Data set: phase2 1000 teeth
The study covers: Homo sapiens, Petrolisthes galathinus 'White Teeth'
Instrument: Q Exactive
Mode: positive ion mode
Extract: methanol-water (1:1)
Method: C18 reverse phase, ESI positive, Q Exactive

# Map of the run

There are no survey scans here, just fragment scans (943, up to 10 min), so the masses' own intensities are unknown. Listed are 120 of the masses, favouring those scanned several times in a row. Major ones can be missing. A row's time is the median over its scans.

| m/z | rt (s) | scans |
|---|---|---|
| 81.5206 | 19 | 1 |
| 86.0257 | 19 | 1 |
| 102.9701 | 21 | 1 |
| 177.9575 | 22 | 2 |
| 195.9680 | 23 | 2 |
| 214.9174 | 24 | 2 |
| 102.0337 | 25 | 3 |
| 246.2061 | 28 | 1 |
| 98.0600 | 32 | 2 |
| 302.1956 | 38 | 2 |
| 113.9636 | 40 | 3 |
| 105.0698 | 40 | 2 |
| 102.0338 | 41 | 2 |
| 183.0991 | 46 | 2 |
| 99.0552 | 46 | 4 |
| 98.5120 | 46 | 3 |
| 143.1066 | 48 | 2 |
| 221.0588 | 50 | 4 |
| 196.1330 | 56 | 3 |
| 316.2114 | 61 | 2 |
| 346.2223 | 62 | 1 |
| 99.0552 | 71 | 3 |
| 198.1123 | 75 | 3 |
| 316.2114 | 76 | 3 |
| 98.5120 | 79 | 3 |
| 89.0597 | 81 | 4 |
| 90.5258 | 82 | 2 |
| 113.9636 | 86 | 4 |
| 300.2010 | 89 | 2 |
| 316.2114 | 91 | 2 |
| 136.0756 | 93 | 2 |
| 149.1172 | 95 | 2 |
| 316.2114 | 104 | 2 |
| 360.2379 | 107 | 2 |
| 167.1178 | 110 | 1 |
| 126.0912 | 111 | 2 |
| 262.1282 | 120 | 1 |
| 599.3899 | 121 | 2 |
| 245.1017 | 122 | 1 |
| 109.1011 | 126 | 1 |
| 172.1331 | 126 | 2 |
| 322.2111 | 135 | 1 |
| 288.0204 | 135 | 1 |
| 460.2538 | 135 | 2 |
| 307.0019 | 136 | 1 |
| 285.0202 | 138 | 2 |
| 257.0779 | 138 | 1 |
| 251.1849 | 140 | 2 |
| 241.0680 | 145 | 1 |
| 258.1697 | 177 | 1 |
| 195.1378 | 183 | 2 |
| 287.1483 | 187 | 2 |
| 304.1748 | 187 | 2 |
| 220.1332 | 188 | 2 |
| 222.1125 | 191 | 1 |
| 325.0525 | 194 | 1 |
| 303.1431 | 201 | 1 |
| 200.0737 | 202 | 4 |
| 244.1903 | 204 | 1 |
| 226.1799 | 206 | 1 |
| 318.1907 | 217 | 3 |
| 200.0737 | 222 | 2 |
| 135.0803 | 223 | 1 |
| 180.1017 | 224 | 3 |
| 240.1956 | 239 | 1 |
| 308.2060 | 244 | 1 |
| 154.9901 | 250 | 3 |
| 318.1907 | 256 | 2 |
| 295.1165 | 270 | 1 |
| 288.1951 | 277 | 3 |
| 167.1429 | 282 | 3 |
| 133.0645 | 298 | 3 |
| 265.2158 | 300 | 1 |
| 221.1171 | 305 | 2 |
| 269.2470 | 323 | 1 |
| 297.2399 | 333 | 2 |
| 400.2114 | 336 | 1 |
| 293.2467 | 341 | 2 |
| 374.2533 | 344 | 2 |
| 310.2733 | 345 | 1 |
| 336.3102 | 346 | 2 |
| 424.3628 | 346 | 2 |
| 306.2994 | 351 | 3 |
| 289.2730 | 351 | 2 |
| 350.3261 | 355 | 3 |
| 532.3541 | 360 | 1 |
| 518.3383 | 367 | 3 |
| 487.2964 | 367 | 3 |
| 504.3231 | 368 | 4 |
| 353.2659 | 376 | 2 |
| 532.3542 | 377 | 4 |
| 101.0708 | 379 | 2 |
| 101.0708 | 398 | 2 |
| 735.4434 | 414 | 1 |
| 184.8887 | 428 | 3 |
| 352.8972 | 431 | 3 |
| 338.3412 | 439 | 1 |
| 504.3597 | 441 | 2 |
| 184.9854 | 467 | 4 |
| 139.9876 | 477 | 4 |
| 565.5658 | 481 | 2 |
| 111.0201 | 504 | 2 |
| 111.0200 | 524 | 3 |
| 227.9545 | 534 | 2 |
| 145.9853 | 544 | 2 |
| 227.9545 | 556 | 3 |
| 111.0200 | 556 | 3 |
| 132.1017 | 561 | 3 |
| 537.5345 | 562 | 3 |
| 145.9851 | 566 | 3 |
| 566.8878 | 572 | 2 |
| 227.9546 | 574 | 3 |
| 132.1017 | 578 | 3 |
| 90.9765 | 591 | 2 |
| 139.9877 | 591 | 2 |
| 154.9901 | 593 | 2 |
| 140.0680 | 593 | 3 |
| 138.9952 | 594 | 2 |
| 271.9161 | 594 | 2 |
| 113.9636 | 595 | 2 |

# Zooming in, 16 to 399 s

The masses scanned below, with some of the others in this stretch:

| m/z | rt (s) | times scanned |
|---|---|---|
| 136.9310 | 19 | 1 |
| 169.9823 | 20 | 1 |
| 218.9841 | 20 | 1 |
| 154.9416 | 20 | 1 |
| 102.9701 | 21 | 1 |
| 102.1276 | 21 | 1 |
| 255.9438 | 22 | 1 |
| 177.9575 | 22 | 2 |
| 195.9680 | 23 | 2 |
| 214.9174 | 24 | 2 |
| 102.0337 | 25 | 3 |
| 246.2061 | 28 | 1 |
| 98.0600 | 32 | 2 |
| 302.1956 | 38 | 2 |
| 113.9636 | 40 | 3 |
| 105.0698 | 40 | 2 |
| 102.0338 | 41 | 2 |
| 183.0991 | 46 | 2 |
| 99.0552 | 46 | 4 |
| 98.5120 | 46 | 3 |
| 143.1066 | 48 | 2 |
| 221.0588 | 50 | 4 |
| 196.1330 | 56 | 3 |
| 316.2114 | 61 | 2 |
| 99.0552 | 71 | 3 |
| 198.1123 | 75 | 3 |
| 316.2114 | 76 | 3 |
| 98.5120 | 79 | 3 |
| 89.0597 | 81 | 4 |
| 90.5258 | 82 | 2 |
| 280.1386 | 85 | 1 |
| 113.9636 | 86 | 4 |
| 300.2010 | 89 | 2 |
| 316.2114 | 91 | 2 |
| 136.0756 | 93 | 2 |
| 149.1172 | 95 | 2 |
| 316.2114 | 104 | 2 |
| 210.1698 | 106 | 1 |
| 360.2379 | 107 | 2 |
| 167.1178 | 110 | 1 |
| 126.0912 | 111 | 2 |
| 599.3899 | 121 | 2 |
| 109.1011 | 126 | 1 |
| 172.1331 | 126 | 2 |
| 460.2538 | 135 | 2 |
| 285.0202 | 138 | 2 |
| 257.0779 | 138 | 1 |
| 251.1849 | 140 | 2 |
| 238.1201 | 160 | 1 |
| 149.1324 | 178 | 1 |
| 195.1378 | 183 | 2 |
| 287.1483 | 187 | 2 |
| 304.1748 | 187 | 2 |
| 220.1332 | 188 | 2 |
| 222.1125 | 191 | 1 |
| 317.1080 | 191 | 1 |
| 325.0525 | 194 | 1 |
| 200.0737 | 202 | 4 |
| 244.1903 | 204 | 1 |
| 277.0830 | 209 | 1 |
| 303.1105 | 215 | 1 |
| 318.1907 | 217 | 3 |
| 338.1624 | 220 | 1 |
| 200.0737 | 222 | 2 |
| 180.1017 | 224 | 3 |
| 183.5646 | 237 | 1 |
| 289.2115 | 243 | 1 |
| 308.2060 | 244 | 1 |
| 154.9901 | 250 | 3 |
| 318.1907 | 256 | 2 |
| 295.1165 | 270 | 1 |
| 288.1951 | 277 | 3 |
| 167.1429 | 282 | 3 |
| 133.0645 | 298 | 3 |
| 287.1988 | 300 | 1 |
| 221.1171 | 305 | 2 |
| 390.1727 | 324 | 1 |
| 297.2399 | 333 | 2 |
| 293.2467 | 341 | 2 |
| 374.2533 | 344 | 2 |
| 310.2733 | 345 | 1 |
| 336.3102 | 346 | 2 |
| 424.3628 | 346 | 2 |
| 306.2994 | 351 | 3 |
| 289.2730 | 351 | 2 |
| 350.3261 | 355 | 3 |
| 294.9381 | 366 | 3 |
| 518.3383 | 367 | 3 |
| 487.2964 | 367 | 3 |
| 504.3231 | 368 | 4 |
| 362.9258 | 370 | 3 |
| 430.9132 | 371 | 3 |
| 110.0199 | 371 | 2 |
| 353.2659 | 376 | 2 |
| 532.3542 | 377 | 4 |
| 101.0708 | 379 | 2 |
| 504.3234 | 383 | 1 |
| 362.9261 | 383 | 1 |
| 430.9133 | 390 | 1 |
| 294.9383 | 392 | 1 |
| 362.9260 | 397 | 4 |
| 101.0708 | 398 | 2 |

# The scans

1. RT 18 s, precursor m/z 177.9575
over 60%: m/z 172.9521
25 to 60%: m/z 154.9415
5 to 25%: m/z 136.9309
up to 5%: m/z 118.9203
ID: Likely inorganic or metal-containing ion. (p = 0.80)

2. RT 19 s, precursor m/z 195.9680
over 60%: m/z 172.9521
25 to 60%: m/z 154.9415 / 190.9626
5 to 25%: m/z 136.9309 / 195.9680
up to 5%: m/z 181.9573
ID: Likely inorganic or metal-containing ion. (p = 0.80)

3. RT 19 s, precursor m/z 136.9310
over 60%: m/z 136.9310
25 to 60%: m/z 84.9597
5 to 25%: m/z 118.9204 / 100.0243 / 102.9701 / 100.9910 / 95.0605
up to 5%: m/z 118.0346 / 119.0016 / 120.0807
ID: Neutral losses: H2O to 118.9204.

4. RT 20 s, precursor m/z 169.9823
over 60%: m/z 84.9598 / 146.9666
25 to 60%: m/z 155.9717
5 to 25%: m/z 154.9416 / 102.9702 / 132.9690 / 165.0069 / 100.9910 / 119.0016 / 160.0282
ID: Likely inorganic or metal-containing ion. (p = 0.80)

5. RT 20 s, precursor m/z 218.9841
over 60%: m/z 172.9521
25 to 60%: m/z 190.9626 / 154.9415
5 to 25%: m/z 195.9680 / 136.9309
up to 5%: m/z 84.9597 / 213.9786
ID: Likely inorganic or metal-containing ion. (p = 0.80)

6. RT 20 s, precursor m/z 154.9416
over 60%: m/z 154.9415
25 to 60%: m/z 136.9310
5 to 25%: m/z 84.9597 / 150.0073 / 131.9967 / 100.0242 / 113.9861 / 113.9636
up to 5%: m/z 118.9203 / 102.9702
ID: Neutral losses: H2O to 136.9310, 2 H2O to 118.9203.

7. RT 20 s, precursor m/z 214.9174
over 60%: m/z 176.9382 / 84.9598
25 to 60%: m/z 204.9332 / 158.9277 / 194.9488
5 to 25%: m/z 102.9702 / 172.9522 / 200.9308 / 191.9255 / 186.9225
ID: Likely inorganic or metal-containing ion. (p = 0.80)

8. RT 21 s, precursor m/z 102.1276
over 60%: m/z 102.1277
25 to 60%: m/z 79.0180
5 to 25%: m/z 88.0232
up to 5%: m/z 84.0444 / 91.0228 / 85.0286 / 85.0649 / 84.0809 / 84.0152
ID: Best ion formula, uncertain: C6H16N+.

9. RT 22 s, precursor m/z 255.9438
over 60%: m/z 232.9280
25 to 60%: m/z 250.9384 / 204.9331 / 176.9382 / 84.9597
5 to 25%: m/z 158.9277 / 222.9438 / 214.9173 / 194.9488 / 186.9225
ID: Likely inorganic or metal-containing ion. (p = 0.80)

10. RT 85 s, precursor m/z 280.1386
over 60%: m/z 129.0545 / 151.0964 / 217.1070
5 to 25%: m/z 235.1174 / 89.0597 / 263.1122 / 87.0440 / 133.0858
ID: Best ion formula, uncertain: C11H22NO7+. (p = 0.88).
Peak assignments: m/z 87.0440 C4H7O2+; m/z 89.0597 C4H9O2+; m/z 129.0545 C6H9O3+; m/z 133.0858 C6H13O3+; m/z 151.0964 C6H15O4+; m/z 217.1070 C10H17O5+; m/z 235.1174 C10H19O6+; m/z 263.1122 C11H19O7+

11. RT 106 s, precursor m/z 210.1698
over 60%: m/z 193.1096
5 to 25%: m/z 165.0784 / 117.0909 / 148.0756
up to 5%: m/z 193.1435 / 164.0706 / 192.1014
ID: Best ion formula, uncertain: C9H24NO4+. This ion alone may not settle the call. Much of the strong signal is not assigned to this ion.

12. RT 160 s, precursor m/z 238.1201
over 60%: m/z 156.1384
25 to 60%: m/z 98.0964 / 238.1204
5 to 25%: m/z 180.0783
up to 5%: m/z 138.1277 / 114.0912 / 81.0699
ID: Best ion formula, uncertain: C11H21KNO2+. This ion alone may not settle the call. (p = 0.62).
Peak assignments: m/z 98.0964 C6H12N+; m/z 156.1384 C9H18NO+; m/z 180.0783 C8H15KNO+; m/z 238.1204 C11H21KNO2+ (precursor)

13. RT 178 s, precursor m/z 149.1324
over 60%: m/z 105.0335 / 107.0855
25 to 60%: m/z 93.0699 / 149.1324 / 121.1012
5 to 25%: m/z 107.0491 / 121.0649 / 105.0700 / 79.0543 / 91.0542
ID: Ion formula C11H17+; adduct and structure open. (p = 1.00).
Peak assignments: m/z 79.0543 C6H7+; m/z 91.0542 C7H7+; m/z 93.0699 C7H9+; m/z 105.0700 C8H9+; m/z 107.0855 C8H11+; m/z 121.1012 C9H13+; m/z 149.1324 C11H17+ (precursor)

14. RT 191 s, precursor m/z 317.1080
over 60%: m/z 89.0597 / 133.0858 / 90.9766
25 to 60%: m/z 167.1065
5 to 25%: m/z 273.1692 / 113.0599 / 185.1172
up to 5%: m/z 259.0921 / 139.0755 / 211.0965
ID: Small ions: 113.0599 C6H9O2+, 89.0597 C4H9O2+.

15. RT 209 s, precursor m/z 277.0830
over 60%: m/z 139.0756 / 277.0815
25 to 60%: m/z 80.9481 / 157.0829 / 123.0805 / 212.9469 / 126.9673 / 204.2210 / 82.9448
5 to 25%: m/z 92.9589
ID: Small ions: 123.0805 C8H11O+.

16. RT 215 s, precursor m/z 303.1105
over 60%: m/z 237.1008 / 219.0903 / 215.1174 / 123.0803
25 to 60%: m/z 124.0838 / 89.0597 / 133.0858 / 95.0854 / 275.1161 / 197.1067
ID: Likely metal adduct ion. This scan alone may not settle the call. (p = 0.66)

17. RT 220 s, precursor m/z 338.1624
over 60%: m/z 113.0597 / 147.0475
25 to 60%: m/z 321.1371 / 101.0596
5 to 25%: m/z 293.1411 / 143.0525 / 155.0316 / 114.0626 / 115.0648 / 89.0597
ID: C14H28NO6S+; most likely C14H24O6S as [M+NH4]+. No structure assigned. (p = 0.80).
Peak assignments: m/z 89.0597 C4H9O2+; m/z 101.0596 C5H9O2+; m/z 113.0597 C6H9O2+; m/z 143.0525 C7H11OS+; m/z 147.0475 C6H11O2S+; m/z 293.1411 C13H25O5S+; m/z 321.1371 C14H25O6S+

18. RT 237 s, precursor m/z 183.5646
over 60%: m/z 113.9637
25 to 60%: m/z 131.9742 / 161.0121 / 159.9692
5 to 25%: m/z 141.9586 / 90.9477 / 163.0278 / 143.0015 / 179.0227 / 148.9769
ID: Likely inorganic or metal-containing ion. (p = 0.80)

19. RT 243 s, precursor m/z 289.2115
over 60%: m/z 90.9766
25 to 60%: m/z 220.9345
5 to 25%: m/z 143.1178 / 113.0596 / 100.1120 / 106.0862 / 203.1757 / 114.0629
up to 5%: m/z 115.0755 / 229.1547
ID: Ion formula C14H29N2O4+; adduct and structure open. This scan alone may not settle the call. Much of the strong signal is not assigned to this ion.

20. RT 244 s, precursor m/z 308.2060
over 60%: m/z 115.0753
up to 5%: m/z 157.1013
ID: C14H30NO6+; most likely C14H26O6 as [M+NH4]+. No structure assigned. This scan alone may not settle the call. (p = 0.85).
Peak assignments: m/z 115.0753 C6H11O2+

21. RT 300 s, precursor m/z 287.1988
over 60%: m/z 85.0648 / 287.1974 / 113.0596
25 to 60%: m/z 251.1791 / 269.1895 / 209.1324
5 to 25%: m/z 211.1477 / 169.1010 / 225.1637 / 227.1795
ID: Formula candidates: C19H27O2+ 0.88. If C19H27O2+: fragments: 269.1895 C19H25O+, 251.1791 C19H23+, 227.1795 C17H23+, 225.1637 C17H21+, 211.1477 C16H19+, 209.1324 C16H17+, 169.1010 C13H13+, 113.0596 C6H9O2+, 85.0648 C5H9O+. Neutral losses: H2O to 269.1895.

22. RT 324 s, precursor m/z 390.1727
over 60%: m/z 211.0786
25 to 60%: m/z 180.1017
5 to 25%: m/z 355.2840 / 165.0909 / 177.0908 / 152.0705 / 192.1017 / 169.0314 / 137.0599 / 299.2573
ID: Best ion formula, uncertain: C21H28NO4S+. (p = 0.65).
Peak assignments: m/z 137.0599 C8H9O2+; m/z 152.0705 C8H10NO2+; m/z 165.0909 C10H13O2+; m/z 169.0314 C8H9O2S+; m/z 177.0908 C11H13O2+; m/z 180.1017 C10H14NO2+; m/z 192.1017 C11H14NO2+; m/z 211.0786 C11H15O2S+

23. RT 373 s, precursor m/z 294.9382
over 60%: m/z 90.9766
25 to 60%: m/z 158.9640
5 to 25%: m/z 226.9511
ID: Likely salt cluster ion. (p = 0.80)

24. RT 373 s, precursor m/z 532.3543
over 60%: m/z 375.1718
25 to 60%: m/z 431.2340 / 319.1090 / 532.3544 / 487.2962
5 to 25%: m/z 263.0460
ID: Best ion formula, uncertain: C24H54NO9S+. This scan alone may not settle the call.

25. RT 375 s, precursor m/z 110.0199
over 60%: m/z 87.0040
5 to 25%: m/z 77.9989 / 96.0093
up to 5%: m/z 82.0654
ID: Likely inorganic or metal-containing ion. This scan alone may not settle the call. (p = 0.90)

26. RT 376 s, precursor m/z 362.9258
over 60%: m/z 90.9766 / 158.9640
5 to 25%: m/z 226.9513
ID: Likely salt cluster ion. (p = 0.80)

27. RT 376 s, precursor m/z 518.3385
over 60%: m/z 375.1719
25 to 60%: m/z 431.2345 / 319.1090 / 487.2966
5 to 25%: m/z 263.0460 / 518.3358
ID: Formula candidates: C30H49NO4P+ 0.37. Neutral losses: CH5N to 487.2966.

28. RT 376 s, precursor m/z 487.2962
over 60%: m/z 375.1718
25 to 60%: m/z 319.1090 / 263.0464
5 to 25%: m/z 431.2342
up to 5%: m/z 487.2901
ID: [M+H]+ of C29H43O4P; best candidate, uncertain: CC(C)(C)c1cc2c(c(C(C)(C)C)c1)OP(=O)(O)Oc1c(cc(C(C)(C)C)cc1C(C)(C)C)C2. (p = 0.54).
Candidates for C29H43O4P [M+H]+, with the chance of each: CC(C)(C)c1cc2c(c(C(C)(C)C)c1)OP(=O)(O)Oc1c(cc(C(C)(C)C)cc1C(C)(C)C)C2: 54%; CC(C)(C)c1ccc2c(C(C)(C)C)c1Cc1c(C(C)(C)C)ccc(c1C(C)(C)C)OP(=O)(O)O2: 4%; COP1(=O)Oc2c(cc(C(C)(C)C)cc2C(C)(C)C)-c2cc(C(C)(C)C)cc(C(C)(C)C)c2O1: 4%; CC(C)(C)c1cc2c(c(C(C)(C)C)c1)Cc1c(cc(C(C)(C)C)cc1C(C)(C)C)OP(=O)(O)O2: 4%; not listed: 34%
Peak assignments: m/z 263.0464 C13H12O4P+; m/z 319.1090 C17H20O4P+; m/z 375.1718 C21H28O4P+; m/z 431.2342 C25H36O4P+

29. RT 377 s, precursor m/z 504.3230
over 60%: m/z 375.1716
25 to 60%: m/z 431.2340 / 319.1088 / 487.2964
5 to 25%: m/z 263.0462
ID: Appears at about the same time as scan 28, and together they fit one molecule, C29H43O4P, as [M+H]+ there and [M+NH4]+ here. [M+NH4]+ of C29H43O4P; best candidate, uncertain: CC(C)(C)c1cc2c(c(C(C)(C)C)c1)OP(=O)(O)Oc1c(cc(C(C)(C)C)cc1C(C)(C)C)C2. (p = 0.63).
Candidates for C29H43O4P [M+NH4]+, with the chance of each: CC(C)(C)c1cc2c(c(C(C)(C)C)c1)OP(=O)(O)Oc1c(cc(C(C)(C)C)cc1C(C)(C)C)C2: 63%; not listed: 37%
Peak assignments: m/z 263.0462 C13H12O4P+; m/z 319.1088 C17H20O4P+; m/z 375.1716 C21H28O4P+; m/z 431.2340 C25H36O4P+; m/z 487.2964 C29H44O4P+

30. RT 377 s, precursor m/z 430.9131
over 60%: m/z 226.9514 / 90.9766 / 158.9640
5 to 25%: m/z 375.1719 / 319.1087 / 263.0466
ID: Likely salt cluster ion. (p = 0.80)

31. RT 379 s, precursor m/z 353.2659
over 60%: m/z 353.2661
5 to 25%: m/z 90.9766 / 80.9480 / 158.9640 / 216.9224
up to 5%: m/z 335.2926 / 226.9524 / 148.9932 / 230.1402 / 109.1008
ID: Ion formula C19H38NaO4+; adduct and structure open. This scan alone may not settle the call.

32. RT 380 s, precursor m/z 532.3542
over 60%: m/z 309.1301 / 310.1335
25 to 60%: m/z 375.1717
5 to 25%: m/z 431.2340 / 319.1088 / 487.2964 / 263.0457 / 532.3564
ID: Best ion formula, uncertain: C24H54NO9S+. This scan alone may not settle the call. Much of the strong signal is not assigned to this ion.

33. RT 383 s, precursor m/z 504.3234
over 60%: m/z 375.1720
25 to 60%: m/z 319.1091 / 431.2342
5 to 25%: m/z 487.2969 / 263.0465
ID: [M+NH4]+ of C29H43O4P; best candidate, uncertain: CC(C)(C)c1cc2c(c(C(C)(C)C)c1)OP(=O)(O)Oc1c(cc(C(C)(C)C)cc1C(C)(C)C)C2. (p = 0.63).
Candidates for C29H43O4P [M+NH4]+, with the chance of each: CC(C)(C)c1cc2c(c(C(C)(C)C)c1)OP(=O)(O)Oc1c(cc(C(C)(C)C)cc1C(C)(C)C)C2: 63%; not listed: 37%
Peak assignments: m/z 263.0465 C13H12O4P+; m/z 319.1091 C17H20O4P+; m/z 375.1720 C21H28O4P+; m/z 431.2342 C25H36O4P+; m/z 487.2969 C29H44O4P+

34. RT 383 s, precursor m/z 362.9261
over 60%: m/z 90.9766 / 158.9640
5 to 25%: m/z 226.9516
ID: Likely salt cluster ion. (p = 0.80)

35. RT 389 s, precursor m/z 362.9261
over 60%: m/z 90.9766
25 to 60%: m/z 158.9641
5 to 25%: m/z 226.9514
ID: Likely salt cluster ion. (p = 0.80)

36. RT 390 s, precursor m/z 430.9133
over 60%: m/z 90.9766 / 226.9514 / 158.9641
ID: Likely salt cluster ion. (p = 0.84)

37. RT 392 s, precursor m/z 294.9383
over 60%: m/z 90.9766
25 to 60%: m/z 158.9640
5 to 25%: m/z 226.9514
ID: Likely salt cluster ion. (p = 0.80)

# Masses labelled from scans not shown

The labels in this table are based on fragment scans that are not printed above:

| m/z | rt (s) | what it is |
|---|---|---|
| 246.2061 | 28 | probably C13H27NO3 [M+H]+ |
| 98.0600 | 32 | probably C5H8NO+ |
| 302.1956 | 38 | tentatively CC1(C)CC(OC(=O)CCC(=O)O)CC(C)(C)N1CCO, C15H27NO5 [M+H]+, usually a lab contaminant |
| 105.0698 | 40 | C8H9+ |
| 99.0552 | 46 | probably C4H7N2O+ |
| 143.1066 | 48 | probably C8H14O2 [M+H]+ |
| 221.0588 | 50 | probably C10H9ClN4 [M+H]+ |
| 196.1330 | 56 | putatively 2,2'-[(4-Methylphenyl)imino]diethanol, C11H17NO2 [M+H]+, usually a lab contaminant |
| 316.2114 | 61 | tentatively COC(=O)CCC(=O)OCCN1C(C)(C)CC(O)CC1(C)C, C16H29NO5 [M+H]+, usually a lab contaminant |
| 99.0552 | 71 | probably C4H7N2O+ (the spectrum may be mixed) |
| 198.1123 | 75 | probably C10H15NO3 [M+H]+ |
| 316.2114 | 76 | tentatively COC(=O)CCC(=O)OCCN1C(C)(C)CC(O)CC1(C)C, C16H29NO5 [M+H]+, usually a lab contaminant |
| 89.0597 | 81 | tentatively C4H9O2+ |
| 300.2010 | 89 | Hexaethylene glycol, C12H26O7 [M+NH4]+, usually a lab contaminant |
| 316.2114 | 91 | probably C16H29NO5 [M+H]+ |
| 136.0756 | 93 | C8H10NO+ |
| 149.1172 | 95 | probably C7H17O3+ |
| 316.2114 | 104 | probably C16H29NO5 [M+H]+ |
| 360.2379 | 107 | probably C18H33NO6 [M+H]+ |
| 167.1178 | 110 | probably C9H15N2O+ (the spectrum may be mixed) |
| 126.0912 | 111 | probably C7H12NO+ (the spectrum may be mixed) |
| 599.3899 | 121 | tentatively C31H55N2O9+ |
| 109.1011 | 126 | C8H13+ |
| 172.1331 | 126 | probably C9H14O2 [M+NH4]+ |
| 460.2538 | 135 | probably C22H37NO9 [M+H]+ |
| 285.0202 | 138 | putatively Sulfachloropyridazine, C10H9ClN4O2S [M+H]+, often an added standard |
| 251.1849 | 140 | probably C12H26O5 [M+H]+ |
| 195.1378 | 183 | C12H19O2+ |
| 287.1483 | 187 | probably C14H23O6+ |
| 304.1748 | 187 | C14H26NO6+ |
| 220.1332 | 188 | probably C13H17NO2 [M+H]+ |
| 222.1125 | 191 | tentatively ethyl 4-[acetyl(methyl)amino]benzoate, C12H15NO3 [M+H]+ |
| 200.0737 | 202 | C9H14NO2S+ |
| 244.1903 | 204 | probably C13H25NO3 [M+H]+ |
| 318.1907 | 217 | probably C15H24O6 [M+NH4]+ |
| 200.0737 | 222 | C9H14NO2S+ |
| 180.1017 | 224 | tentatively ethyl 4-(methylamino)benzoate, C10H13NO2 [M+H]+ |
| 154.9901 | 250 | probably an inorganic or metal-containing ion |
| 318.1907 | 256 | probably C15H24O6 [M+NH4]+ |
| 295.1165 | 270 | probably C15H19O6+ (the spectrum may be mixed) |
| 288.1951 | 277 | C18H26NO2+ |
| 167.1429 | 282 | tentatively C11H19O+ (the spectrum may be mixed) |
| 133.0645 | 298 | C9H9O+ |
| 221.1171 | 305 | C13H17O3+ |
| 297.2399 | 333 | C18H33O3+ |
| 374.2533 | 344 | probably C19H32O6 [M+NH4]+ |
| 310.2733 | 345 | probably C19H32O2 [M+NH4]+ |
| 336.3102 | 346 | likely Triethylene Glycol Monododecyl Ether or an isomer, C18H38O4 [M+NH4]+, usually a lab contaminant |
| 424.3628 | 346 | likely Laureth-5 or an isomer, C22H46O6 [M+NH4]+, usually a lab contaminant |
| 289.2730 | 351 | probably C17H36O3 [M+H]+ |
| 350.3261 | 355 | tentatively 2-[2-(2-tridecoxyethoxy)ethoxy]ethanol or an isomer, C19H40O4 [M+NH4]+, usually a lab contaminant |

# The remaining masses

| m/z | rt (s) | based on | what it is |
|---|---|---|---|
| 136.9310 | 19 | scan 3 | no label |
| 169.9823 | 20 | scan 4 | probably an inorganic or metal-containing ion |
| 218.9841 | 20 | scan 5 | probably an inorganic or metal-containing ion |
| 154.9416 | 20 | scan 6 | no label |
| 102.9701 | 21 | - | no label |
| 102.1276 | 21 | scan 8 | tentatively C6H16N+ |
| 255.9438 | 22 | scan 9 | probably an inorganic or metal-containing ion |
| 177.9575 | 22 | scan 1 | probably an inorganic or metal-containing ion |
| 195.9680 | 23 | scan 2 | probably an inorganic or metal-containing ion |
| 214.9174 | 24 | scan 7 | probably an inorganic or metal-containing ion |
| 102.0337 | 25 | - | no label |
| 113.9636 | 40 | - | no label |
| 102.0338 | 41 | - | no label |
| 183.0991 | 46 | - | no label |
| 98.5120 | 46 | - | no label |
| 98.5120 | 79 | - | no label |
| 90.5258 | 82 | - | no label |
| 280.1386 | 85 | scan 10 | tentatively C11H22NO7+ |
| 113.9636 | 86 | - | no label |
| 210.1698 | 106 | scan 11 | tentatively C9H24NO4+ (the spectrum may be mixed) |
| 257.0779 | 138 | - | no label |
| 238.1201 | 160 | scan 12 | tentatively C11H21KNO2+ |
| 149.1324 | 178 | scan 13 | C11H17+ |
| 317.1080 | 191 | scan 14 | no label |
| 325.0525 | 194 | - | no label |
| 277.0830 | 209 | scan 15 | no label |
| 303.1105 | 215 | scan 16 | probably a metal adduct ion |
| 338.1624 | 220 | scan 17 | probably C14H24O6S [M+NH4]+ |
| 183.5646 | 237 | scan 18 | probably an inorganic or metal-containing ion |
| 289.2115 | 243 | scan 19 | probably C14H29N2O4+ (the spectrum may be mixed) |
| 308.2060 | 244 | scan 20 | probably C14H26O6 [M+NH4]+ |
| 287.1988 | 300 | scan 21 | no label |
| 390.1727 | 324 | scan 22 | tentatively C21H28NO4S+ |
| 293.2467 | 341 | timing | probably [M+H]+ of the molecule that gives 310.2733 (C19H32O2) |
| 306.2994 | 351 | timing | probably [M+NH4]+ of the molecule that gives 289.2730 (C17H36O3) |
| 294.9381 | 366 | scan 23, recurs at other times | probably a salt cluster ion (perhaps background, or a peak's tail) |
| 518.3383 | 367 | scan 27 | no label |
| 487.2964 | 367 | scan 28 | tentatively CC(C)(C)c1cc2c(c(C(C)(C)C)c1)OP(=O)(O)Oc1c(cc(C(C)(C)C)cc1C(C)(C)C)C2, C29H43O4P [M+H]+, usually a lab contaminant |
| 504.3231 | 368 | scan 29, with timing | probably [M+NH4]+ of the molecule that gives 487.2964 (C29H43O4P), usually a lab contaminant |
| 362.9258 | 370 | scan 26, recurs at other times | probably a salt cluster ion (perhaps background, or a peak's tail) |
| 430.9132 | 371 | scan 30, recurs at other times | probably a salt cluster ion (perhaps background, or a peak's tail) |
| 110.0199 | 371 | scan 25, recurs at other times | probably an inorganic or metal-containing ion (perhaps background, or a peak's tail) |
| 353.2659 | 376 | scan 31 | probably C19H38NaO4+ |
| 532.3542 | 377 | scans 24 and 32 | tentatively C24H54NO9S+ |
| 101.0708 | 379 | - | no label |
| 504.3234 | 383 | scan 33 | tentatively CC(C)(C)c1cc2c(c(C(C)(C)C)c1)OP(=O)(O)Oc1c(cc(C(C)(C)C)cc1C(C)(C)C)C2, C29H43O4P [M+NH4]+, usually a lab contaminant |
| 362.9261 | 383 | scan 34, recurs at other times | probably a salt cluster ion (perhaps background, or a peak's tail) |
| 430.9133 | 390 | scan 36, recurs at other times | probably a salt cluster ion (perhaps background, or a peak's tail) |
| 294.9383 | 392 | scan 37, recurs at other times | probably a salt cluster ion (perhaps background, or a peak's tail) |
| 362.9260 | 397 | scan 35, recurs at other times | probably a salt cluster ion (perhaps background, or a peak's tail) |
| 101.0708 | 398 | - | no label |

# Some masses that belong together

- At 345 s, 2 masses probably come from one molecule, C19H32O2: 310.2733 [M+NH4]+ and 293.2467 [M+H]+.
- At 351 s, 2 masses probably come from one molecule, C17H36O3: 289.2730 [M+H]+ and 306.2994 [M+NH4]+.
- At 367 s, 2 masses probably come from one molecule, tentatively CC(C)(C)c1cc2c(c(C(C)(C)C)c1)OP(=O)(O)Oc1c(cc(C(C)(C)C)cc1C(C)(C)C)C2 (C29H43O4P), usually a lab contaminant: 487.2964 [M+H]+ and 504.3231 [M+NH4]+.